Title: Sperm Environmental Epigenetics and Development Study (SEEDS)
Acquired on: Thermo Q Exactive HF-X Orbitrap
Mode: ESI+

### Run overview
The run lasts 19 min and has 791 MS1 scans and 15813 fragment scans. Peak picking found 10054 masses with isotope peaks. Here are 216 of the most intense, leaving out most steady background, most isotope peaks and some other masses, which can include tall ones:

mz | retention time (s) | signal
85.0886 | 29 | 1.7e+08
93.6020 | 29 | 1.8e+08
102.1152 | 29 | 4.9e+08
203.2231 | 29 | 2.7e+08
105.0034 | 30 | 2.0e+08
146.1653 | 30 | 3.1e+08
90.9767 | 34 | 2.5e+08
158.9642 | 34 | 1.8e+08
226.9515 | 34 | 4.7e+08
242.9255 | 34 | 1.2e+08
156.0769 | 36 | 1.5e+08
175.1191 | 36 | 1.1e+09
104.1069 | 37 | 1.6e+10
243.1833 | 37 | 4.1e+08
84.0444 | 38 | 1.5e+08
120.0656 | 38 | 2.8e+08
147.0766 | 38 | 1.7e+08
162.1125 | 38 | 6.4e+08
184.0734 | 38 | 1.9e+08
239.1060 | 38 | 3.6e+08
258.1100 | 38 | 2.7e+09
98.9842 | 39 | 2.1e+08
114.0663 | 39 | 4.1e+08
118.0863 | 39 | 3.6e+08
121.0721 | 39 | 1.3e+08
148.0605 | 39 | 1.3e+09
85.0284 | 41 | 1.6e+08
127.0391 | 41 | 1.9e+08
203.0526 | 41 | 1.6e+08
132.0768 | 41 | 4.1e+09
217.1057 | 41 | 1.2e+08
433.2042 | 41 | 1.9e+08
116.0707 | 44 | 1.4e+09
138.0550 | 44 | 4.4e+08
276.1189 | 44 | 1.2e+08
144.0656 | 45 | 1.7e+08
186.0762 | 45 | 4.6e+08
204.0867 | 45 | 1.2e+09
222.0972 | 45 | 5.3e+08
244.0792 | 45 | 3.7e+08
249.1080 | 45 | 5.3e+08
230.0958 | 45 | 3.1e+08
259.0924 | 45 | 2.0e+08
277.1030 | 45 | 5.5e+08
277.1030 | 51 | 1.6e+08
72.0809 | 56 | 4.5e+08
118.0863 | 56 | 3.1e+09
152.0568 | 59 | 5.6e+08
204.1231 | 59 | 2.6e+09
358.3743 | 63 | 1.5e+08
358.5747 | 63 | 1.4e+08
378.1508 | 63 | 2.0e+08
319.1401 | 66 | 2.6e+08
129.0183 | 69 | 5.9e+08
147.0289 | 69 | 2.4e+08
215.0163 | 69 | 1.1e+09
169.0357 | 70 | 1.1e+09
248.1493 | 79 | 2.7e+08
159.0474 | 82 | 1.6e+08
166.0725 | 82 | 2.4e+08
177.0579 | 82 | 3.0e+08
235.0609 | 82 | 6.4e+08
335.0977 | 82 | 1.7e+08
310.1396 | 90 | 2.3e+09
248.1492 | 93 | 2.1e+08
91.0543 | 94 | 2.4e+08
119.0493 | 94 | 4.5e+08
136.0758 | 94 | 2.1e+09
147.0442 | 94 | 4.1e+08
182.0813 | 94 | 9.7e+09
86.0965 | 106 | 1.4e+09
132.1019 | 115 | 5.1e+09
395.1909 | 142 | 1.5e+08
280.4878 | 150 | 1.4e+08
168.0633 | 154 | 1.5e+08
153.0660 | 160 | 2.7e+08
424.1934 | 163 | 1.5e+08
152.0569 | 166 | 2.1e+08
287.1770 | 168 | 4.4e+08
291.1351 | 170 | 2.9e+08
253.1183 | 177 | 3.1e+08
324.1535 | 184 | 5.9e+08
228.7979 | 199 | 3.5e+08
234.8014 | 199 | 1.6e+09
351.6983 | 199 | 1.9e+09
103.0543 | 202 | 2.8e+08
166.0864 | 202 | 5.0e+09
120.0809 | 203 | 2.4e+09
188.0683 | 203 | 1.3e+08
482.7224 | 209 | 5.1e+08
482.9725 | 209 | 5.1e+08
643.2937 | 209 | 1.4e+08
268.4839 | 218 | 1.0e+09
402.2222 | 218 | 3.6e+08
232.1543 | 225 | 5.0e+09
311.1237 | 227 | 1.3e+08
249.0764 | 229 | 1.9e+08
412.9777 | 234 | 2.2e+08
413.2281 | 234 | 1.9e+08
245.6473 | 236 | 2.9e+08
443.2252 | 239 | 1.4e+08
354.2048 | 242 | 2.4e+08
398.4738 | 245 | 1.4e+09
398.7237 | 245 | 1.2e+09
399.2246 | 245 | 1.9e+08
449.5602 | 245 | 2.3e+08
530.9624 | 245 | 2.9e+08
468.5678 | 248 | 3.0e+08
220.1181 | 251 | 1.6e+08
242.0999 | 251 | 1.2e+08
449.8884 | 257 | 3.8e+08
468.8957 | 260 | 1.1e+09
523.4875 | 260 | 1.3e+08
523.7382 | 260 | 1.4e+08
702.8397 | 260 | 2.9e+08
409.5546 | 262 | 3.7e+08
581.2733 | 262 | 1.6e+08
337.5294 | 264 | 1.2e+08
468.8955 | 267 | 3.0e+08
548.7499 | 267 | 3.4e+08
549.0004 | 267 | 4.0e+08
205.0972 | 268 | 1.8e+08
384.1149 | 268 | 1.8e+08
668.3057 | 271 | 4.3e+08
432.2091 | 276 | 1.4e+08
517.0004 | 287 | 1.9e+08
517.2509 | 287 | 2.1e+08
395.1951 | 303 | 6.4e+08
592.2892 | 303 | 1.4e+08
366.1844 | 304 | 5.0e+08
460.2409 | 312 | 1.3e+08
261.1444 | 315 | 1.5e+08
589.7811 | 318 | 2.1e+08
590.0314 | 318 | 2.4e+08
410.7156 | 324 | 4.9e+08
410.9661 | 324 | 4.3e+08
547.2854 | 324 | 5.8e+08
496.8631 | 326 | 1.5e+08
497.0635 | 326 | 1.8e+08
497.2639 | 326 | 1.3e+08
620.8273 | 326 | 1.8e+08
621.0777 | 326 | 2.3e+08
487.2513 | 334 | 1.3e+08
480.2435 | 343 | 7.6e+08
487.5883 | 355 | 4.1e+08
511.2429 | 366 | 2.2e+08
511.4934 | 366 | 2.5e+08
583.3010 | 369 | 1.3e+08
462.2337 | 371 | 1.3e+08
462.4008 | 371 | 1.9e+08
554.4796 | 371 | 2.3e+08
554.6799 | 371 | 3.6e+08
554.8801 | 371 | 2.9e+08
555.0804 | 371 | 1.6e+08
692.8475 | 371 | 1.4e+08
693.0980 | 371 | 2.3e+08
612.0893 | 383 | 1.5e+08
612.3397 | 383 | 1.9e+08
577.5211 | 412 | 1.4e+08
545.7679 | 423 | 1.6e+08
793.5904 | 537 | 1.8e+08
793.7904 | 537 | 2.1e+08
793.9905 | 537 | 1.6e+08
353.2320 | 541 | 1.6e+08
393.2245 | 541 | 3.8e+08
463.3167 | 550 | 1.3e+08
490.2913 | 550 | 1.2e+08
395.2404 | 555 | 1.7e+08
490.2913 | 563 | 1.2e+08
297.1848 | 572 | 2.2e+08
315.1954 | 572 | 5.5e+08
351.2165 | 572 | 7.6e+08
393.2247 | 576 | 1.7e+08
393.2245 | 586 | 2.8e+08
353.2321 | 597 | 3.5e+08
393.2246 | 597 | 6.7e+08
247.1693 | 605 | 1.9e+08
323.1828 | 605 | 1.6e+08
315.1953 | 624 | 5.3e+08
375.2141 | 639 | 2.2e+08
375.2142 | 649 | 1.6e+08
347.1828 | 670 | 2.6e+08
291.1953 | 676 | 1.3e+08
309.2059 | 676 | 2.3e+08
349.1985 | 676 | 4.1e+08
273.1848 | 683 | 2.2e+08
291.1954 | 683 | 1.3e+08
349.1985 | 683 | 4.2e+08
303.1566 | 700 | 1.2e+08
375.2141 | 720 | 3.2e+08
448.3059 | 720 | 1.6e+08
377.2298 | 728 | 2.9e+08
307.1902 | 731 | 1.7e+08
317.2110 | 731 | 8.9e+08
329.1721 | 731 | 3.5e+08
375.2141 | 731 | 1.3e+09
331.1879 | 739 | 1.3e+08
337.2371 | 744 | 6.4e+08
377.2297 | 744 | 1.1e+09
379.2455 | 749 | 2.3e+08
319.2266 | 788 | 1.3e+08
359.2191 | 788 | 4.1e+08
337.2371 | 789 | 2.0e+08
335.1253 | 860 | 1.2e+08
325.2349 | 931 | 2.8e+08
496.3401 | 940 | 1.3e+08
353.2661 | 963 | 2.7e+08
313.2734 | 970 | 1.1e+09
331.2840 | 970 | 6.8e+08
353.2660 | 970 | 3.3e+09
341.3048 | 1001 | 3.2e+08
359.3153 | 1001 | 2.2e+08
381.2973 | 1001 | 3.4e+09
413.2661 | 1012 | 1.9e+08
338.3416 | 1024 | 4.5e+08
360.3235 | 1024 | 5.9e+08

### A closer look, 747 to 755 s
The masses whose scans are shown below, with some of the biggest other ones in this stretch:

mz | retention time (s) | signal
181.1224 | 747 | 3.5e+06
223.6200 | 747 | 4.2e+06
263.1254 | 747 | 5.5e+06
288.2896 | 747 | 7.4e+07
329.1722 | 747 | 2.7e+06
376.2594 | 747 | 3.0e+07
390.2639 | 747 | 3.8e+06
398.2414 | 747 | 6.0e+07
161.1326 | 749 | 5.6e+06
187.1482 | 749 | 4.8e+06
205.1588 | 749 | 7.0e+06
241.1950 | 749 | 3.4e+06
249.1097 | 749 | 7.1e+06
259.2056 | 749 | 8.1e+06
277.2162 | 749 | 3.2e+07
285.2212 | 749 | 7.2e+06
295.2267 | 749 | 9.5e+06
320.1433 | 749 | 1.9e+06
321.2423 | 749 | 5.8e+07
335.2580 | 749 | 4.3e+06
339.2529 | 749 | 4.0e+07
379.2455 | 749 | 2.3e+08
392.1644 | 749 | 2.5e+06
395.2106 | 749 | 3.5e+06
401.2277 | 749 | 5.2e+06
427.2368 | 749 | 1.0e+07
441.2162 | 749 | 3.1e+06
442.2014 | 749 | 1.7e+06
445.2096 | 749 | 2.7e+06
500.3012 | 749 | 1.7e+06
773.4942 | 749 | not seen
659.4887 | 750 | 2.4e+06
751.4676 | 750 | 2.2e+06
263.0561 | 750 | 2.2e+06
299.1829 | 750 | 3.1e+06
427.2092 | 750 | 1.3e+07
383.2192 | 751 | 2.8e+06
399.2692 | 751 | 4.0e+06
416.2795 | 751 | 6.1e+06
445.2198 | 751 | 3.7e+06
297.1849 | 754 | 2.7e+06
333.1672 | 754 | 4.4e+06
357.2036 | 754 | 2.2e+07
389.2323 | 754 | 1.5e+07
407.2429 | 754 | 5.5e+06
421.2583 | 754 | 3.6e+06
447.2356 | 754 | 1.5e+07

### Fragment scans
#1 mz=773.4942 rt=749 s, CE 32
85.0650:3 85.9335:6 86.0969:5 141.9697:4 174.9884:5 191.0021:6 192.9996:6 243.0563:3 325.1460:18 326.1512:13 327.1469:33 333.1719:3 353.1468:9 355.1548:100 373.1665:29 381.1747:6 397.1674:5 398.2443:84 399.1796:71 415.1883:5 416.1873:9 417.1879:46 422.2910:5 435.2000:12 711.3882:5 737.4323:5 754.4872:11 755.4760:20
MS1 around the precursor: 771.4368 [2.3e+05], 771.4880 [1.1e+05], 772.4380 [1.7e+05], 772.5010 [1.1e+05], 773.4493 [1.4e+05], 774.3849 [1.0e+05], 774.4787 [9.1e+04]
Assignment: [2M+Na]+ of C21H33N3O3; best candidate, uncertain: CC(C)(C)C(=O)Nc1cc(NC(=O)C(C)(C)C)cc(NC(=O)C(C)(C)C)c1. Another ion of the same compound would help confirm this. Confidence 0.65.
Peak formulas, by exact mass:
417.1879 C19H25N6O5+
398.2443 C23H32N3O3+
381.1747 C15H26N4NaO6+
373.1665 C22H21N4O2+
327.1469 C20H20N2NaO+
325.1460 C21H17N4+
86.0969 C5H12N+

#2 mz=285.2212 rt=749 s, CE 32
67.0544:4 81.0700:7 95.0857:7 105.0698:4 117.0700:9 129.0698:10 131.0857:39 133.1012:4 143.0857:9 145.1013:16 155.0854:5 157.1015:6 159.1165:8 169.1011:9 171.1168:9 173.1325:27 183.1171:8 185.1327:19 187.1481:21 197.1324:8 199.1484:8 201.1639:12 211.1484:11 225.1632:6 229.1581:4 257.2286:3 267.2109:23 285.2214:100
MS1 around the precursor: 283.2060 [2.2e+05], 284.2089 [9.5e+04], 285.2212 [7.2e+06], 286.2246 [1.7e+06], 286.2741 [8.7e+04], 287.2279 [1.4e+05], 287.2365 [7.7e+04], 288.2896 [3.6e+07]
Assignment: The ion is C20H29O+. Confidence 1.00. Likely class: Fatty Acyls.
Peak formulas, by exact mass:
285.2214 precursor
267.2109 C20H27+ (H2O lost)
229.1581 C16H21O+ (C4H8 lost)
225.1632 C17H21+ (C3H8O lost)
211.1484 C16H19+ (C4H10O lost)
201.1639 C15H21+ (C5H8O lost)
199.1484 C15H19+ (C5H10O lost)
197.1324 C15H17+ (C5H12O lost)
187.1481 C14H19+ (C6H10O lost)
185.1327 C14H17+ (C6H12O lost)
183.1171 C14H15+ (C6H14O lost)
173.1325 C13H17+ (C7H12O lost)
171.1168 C13H15+ (C7H14O lost)
169.1011 C13H13+ (C7H16O lost)
159.1165 C12H15+ (C8H14O lost)
157.1015 C12H13+ (C8H16O lost)
155.0854 C12H11+ (C8H18O lost)
145.1013 C11H13+ (C9H16O lost)
143.0857 C11H11+ (C9H18O lost)
133.1012 C10H13+ (C10H16O lost)
131.0857 C10H11+ (C10H18O lost)
129.0698 C10H9+ (C10H20O lost)
117.0700 C9H9+ (C11H20O lost)
105.0698 C8H9+ (C12H20O lost)
95.0857 C7H11+ (C13H18O lost)
81.0700 C6H9+
67.0544 C5H7+

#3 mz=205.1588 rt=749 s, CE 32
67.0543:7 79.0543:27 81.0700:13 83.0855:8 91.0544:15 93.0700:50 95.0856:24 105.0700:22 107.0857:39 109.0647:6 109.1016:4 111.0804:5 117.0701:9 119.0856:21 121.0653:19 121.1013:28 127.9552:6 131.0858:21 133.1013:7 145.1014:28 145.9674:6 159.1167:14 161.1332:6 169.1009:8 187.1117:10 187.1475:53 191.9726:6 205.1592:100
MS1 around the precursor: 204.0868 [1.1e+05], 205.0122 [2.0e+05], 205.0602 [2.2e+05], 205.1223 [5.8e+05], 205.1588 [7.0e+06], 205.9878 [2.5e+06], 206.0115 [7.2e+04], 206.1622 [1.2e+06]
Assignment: The ion is C14H21O+. Confidence 0.99.
Peak formulas, by exact mass:
205.1592 precursor
187.1475 C14H19+ (H2O lost)
161.1332 C12H17+ (C2H4O lost)
159.1167 C12H15+ (C2H6O lost)
145.1014 C11H13+ (C3H8O lost)
133.1013 C10H13+ (C4H8O lost)
131.0858 C10H11+ (C4H10O lost)
121.1013 C9H13+ (C5H8O lost)
121.0653 C8H9O+ (C6H12 lost)
119.0856 C9H11+ (C5H10O lost)
117.0701 C9H9+ (C5H12O lost)
111.0804 C7H11O+ (C7H10 lost)
109.1016 C8H13+ (C6H8O lost)
109.0647 C7H9O+ (C7H12 lost)
107.0857 C8H11+ (C6H10O lost)
105.0700 C8H9+ (C6H12O lost)
95.0856 C7H11+ (C7H10O lost)
93.0700 C7H9+ (C7H12O lost)
91.0544 C7H7+ (C7H14O lost)
83.0855 C6H11+ (C8H10O lost)
81.0700 C6H9+ (C8H12O lost)
79.0543 C6H7+ (C8H14O lost)
67.0543 C5H7+ (C9H14O lost)

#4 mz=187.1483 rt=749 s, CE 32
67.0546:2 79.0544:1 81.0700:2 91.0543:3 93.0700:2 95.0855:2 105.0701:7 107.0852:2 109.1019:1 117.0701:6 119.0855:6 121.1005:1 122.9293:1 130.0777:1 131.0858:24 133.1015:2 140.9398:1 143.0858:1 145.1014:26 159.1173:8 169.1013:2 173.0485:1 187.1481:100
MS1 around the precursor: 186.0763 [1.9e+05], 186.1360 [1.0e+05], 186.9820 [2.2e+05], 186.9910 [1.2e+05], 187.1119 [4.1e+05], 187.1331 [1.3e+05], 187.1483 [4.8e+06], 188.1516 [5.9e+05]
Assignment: Comes out with scan 2, which has this ion among its fragments, so it may be a piece formed before the scan. From this scan alone: The ion is C14H19+. Confidence 1.00.
Peak formulas, by exact mass:
187.1481 precursor
159.1173 C12H15+ (C2H4 lost)
145.1014 C11H13+ (C3H6 lost)
133.1015 C10H13+ (C4H6 lost)
131.0858 C10H11+ (C4H8 lost)
121.1005 C9H13+ (C5H6 lost)
119.0855 C9H11+ (C5H8 lost)
117.0701 C9H9+ (C5H10 lost)
109.1019 C8H13+ (C6H6 lost)
107.0852 C8H11+ (C6H8 lost)
105.0701 C8H9+ (C6H10 lost)
95.0855 C7H11+ (C7H8 lost)
93.0700 C7H9+ (C7H10 lost)
91.0543 C7H7+ (C7H12 lost)
81.0700 C6H9+ (C8H10 lost)
79.0544 C6H7+ (C8H12 lost)
67.0546 C5H7+ (C9H12 lost)

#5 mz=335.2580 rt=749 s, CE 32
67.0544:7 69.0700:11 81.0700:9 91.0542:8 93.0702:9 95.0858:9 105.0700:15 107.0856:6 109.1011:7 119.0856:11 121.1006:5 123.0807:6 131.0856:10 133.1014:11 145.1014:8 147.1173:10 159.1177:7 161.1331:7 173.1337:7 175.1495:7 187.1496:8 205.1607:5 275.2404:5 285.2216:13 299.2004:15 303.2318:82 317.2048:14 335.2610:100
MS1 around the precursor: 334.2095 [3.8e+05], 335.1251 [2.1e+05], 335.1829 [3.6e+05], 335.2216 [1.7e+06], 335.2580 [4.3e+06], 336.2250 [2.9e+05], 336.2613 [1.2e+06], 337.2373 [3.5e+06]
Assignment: Mass differences fit CH4O to 303.2318. Ranked ion formulas (unconfirmed): C21H35O3+ 0.63. If C21H35O3+: peaks explained: 303.2318 C20H31O2+, 285.2216 C20H29O+, 161.1331 C12H17+, 159.1177 C12H15+, 147.1173 C11H15+, 145.1014 C11H13+, 133.1014 C10H13+, 131.0856 C10H11+, 123.0807 C8H11O+, 121.1006 C9H13+, 119.0856 C9H11+, 109.1011 C8H13+, 107.0856 C8H11+, 105.0700 C8H9+, 95.0858 C7H11+, 93.0702 C7H9+, 91.0542 C7H7+, 81.0700 C6H9+, 69.0700 C5H9+, 67.0544 C5H7+. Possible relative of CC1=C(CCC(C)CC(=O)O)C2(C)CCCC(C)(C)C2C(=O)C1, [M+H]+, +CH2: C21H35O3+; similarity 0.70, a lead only.

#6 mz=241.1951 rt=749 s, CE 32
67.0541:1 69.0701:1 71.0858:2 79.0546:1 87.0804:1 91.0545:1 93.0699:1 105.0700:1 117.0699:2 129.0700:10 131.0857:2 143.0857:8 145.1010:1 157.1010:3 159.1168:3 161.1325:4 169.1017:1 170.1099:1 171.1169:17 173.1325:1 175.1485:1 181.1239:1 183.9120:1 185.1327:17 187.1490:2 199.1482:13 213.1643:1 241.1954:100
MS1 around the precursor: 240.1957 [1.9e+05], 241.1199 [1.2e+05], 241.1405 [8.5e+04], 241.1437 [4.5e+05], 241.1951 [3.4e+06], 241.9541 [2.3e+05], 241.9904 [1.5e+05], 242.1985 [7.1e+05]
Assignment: The ion is C18H25+. Confidence 0.99.
Peak formulas, by exact mass:
241.1954 precursor
213.1643 C16H21+ (C2H4 lost)
199.1482 C15H19+ (C3H6 lost)
187.1490 C14H19+ (C4H6 lost)
185.1327 C14H17+ (C4H8 lost)
175.1485 C13H19+ (C5H6 lost)
173.1325 C13H17+ (C5H8 lost)
171.1169 C13H15+ (C5H10 lost)
169.1017 C13H13+ (C5H12 lost)
161.1325 C12H17+ (C6H8 lost)
159.1168 C12H15+ (C6H10 lost)
157.1010 C12H13+ (C6H12 lost)
143.0857 C11H11+ (C7H14 lost)
131.0857 C10H11+ (C8H14 lost)
129.0700 C10H9+ (C8H16 lost)
117.0699 C9H9+ (C9H16 lost)
105.0700 C8H9+ (C10H16 lost)
91.0545 C7H7+ (C11H18 lost)
71.0858 C5H11+ (C13H14 lost)
69.0701 C5H9+ (C13H16 lost)

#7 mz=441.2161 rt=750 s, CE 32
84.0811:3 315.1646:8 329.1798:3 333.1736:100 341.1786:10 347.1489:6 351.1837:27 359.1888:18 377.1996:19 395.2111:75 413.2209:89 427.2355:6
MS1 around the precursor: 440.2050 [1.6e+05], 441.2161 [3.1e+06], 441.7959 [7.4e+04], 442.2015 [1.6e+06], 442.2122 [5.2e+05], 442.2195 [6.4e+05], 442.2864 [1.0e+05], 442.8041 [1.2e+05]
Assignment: Mass differences fit CO to 413.2209, CH2O2 to 395.2111, CH2O2 + H2O to 377.1996. Ranked ion formulas (unconfirmed): C22H34ClN2O5+ 0.17.

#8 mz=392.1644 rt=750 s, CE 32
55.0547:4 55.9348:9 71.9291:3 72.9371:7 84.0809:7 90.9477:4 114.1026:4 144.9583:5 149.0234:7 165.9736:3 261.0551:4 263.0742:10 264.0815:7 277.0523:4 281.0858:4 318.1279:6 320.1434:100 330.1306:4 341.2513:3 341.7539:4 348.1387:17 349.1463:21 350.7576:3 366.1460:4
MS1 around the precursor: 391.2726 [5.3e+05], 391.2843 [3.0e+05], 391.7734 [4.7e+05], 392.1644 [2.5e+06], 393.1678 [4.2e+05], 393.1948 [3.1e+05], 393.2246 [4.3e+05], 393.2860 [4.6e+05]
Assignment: Low-mass fragments fit 84.0809 C5H10N+. Ranked ion formulas (unconfirmed): C19H26N3O4S+ 0.23.

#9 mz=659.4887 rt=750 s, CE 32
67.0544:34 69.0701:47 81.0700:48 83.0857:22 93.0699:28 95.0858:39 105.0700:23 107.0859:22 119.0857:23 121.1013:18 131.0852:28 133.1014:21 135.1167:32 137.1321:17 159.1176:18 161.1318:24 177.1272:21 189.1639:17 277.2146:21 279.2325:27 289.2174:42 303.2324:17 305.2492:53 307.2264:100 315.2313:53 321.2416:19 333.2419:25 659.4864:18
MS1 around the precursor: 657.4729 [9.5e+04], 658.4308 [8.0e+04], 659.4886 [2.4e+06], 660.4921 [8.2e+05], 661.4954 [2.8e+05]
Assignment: Low-mass fragments fit 159.1176 C12H15+, 137.1321 C10H17+, 135.1167 C10H15+, 133.1014 C10H13+, 131.0852 C10H11+, 121.1013 C9H13+, 119.0857 C9H11+, 107.0859 C8H11+, 105.0700 C8H9+, 95.0858 C7H11+, 93.0699 C7H9+, 83.0857 C6H11+, 81.0700 C6H9+, 69.0701 C5H9+, 67.0544 C5H7+.

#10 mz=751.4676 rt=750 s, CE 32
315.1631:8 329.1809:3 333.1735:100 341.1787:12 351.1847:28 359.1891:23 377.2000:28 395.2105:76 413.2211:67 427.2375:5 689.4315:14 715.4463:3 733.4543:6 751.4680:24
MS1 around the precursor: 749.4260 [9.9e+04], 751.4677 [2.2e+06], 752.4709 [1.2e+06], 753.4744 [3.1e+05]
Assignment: Ranked ion formulas (unconfirmed): C40H68N2O9P+ 0.12.

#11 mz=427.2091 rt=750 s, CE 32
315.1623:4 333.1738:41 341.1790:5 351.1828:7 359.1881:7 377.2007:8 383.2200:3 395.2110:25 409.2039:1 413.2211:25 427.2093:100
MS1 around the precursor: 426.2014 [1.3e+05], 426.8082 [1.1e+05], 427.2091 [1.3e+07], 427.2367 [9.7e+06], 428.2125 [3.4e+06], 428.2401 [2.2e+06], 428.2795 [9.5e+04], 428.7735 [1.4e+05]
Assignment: Ion formula probably C23H32NaO6+. A better scan would help confirm this.

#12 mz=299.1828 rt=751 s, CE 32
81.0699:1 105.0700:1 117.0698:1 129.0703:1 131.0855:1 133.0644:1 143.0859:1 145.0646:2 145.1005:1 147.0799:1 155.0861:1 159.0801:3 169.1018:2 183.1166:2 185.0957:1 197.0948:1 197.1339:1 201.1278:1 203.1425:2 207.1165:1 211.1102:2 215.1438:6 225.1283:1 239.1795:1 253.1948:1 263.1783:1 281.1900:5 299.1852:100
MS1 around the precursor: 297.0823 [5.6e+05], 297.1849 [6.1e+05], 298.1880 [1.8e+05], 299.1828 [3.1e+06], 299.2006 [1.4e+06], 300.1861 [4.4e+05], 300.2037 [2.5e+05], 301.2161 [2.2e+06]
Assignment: Low-mass fragments fit 169.1018 C13H13+, 155.0861 C12H11+, 143.0859 C11H11+, 131.0855 C10H11+, 129.0703 C10H9+, 117.0698 C9H9+, 105.0700 C8H9+, 81.0699 C6H9+.

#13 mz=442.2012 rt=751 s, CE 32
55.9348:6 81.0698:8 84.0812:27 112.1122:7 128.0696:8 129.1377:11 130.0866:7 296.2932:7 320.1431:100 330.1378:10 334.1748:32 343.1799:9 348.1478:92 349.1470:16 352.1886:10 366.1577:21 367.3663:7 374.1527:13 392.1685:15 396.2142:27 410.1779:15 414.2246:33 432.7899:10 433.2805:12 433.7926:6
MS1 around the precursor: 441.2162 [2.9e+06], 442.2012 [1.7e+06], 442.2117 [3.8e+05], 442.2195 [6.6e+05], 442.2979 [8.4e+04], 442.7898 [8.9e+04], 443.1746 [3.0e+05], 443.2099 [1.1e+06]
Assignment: Low-mass fragments fit 130.0866 C6H12NO2+, 112.1122 C7H14N+, 84.0812 C5H10N+, 81.0698 C6H9+.

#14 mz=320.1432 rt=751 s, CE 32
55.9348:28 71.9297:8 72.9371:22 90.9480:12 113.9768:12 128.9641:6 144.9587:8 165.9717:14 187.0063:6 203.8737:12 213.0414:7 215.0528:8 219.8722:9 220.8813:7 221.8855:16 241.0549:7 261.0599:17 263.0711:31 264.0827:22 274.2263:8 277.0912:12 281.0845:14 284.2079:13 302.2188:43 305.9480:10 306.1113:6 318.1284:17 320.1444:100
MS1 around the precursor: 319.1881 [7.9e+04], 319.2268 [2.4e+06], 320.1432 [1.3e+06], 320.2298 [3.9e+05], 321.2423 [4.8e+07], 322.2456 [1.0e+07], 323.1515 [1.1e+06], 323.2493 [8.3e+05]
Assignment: Likely iron adduct ion: FeC14H31NOCl+. Confidence 0.64.

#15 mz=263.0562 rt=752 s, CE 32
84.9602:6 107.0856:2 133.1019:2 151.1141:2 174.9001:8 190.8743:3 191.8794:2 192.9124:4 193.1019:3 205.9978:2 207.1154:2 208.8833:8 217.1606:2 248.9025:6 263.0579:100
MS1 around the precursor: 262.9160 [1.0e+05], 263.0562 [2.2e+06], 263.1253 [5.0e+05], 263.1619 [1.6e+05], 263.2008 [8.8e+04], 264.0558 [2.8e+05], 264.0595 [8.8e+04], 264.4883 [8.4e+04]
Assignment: Reads as inorganic or metal-containing ion. Confidence 0.80.

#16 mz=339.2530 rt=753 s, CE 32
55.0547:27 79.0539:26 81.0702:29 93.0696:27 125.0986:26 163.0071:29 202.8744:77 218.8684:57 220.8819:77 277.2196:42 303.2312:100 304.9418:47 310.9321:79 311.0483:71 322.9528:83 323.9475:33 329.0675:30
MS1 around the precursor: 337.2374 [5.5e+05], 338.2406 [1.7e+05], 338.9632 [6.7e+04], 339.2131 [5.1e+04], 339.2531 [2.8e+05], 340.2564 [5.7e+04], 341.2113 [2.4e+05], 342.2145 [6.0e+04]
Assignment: Ion formula probably C20H35O4+. Another ion of the same compound would help confirm this. Some main peaks are unassigned, so the spectrum may be mixed.

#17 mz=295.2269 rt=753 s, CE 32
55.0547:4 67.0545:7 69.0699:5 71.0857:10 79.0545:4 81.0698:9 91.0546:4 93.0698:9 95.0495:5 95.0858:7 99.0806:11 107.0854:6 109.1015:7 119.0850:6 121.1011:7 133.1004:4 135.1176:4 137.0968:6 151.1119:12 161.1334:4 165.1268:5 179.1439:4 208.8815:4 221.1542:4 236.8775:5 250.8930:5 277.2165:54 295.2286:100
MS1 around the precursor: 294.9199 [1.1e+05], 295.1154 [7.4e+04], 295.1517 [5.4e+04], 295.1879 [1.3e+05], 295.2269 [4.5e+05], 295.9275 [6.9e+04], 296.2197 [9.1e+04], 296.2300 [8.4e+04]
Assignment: The ion is C18H31O3+. Confidence 1.00. Likely class: Fatty Acyls.
Peak formulas, by exact mass:
295.2286 precursor
277.2165 C18H29O2+ (H2O lost)
221.1542 C14H21O2+ (C4H10O lost)
179.1439 C12H19O+ (C6H12O2 lost)
165.1268 C11H17O+ (C7H14O2 lost)
161.1334 C12H17+ (C6H14O3 lost)
151.1119 C10H15O+ (C8H16O2 lost)
137.0968 C9H13O+ (C9H18O2 lost)
135.1176 C10H15+ (C8H16O3 lost)
133.1004 C10H13+ (C8H18O3 lost)
121.1011 C9H13+ (C9H18O3 lost)
119.0850 C9H11+ (C9H20O3 lost)
109.1015 C8H13+ (C10H18O3 lost)
107.0854 C8H11+ (C10H20O3 lost)
99.0806 C6H11O+ (C12H20O2 lost)
95.0858 C7H11+
95.0495 C6H7O+
93.0698 C7H9+
91.0546 C7H7+
81.0698 C6H9+
79.0545 C6H7+
71.0857 C5H11+
69.0699 C5H9+
67.0545 C5H7+
55.0547 C4H7+

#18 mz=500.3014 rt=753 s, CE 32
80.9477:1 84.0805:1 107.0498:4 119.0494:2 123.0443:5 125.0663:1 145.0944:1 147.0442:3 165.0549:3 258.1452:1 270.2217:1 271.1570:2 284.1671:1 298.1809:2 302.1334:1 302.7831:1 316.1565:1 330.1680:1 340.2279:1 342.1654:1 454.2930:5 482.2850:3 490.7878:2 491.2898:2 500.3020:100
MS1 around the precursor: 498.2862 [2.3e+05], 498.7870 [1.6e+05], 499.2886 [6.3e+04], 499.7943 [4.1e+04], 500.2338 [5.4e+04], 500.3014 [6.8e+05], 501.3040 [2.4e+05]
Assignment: Low-mass fragments fit 123.0443 C7H7O2+, 107.0498 C7H7O+, 84.0805 C5H10N+.

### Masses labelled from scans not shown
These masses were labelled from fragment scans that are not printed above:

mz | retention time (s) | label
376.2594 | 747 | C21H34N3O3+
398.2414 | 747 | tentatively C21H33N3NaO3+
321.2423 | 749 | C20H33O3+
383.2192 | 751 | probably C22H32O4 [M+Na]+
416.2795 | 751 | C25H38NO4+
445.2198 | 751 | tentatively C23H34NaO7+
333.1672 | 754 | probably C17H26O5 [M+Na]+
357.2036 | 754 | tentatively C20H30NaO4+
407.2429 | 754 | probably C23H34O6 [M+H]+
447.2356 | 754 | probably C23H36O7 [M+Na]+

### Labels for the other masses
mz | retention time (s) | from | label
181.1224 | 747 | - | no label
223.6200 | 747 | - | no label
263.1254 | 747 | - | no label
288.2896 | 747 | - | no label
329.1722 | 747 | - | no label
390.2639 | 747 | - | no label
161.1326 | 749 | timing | probably an in-source fragment of the molecule that gives 205.1588 (C14H21O+)
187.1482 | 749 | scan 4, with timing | C14H19+, probably an in-source fragment of the molecule that gives 205.1588 (C14H21O+)
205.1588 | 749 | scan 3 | C14H21O+
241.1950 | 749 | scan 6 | C18H25+
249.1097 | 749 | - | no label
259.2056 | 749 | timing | probably [M+H-2H2O]+ of the molecule that gives 295.2267 (C18H30O3)
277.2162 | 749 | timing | probably [M+H-H2O]+ of the molecule that gives 295.2267 (C18H30O3)
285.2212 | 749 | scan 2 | C20H29O+
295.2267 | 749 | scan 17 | C18H31O3+, which with 277.2162 and 259.2056 fits [M+H]+ of C18H30O3
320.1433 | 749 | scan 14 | probably an iron adduct ion
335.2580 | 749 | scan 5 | no label
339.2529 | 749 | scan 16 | tentatively C20H35O4+ (the spectrum may be mixed)
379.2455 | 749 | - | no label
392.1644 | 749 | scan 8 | no label
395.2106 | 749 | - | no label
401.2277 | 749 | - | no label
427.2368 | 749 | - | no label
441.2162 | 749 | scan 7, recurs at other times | no label (perhaps background, or a peak's tail)
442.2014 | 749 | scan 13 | no label
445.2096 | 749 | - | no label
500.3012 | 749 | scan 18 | no label
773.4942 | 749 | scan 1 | tentatively CC(C)(C)C(=O)Nc1cc(NC(=O)C(C)(C)C)cc(NC(=O)C(C)(C)C)c1, C21H33N3O3 [2M+Na]+, usually a lab contaminant (not in the survey scan, so doubtful)
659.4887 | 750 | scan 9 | no label
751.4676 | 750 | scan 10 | no label
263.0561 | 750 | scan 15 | probably an inorganic or metal-containing ion
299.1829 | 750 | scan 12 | no label
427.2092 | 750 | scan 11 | tentatively C23H32NaO6+
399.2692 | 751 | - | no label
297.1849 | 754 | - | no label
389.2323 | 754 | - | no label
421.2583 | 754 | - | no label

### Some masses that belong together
- At 749 s, 3 masses probably come from one molecule, C18H30O3: 295.2267 [M+H]+, 277.2162 [M+H-H2O]+ and 259.2056 [M+H-2H2O]+.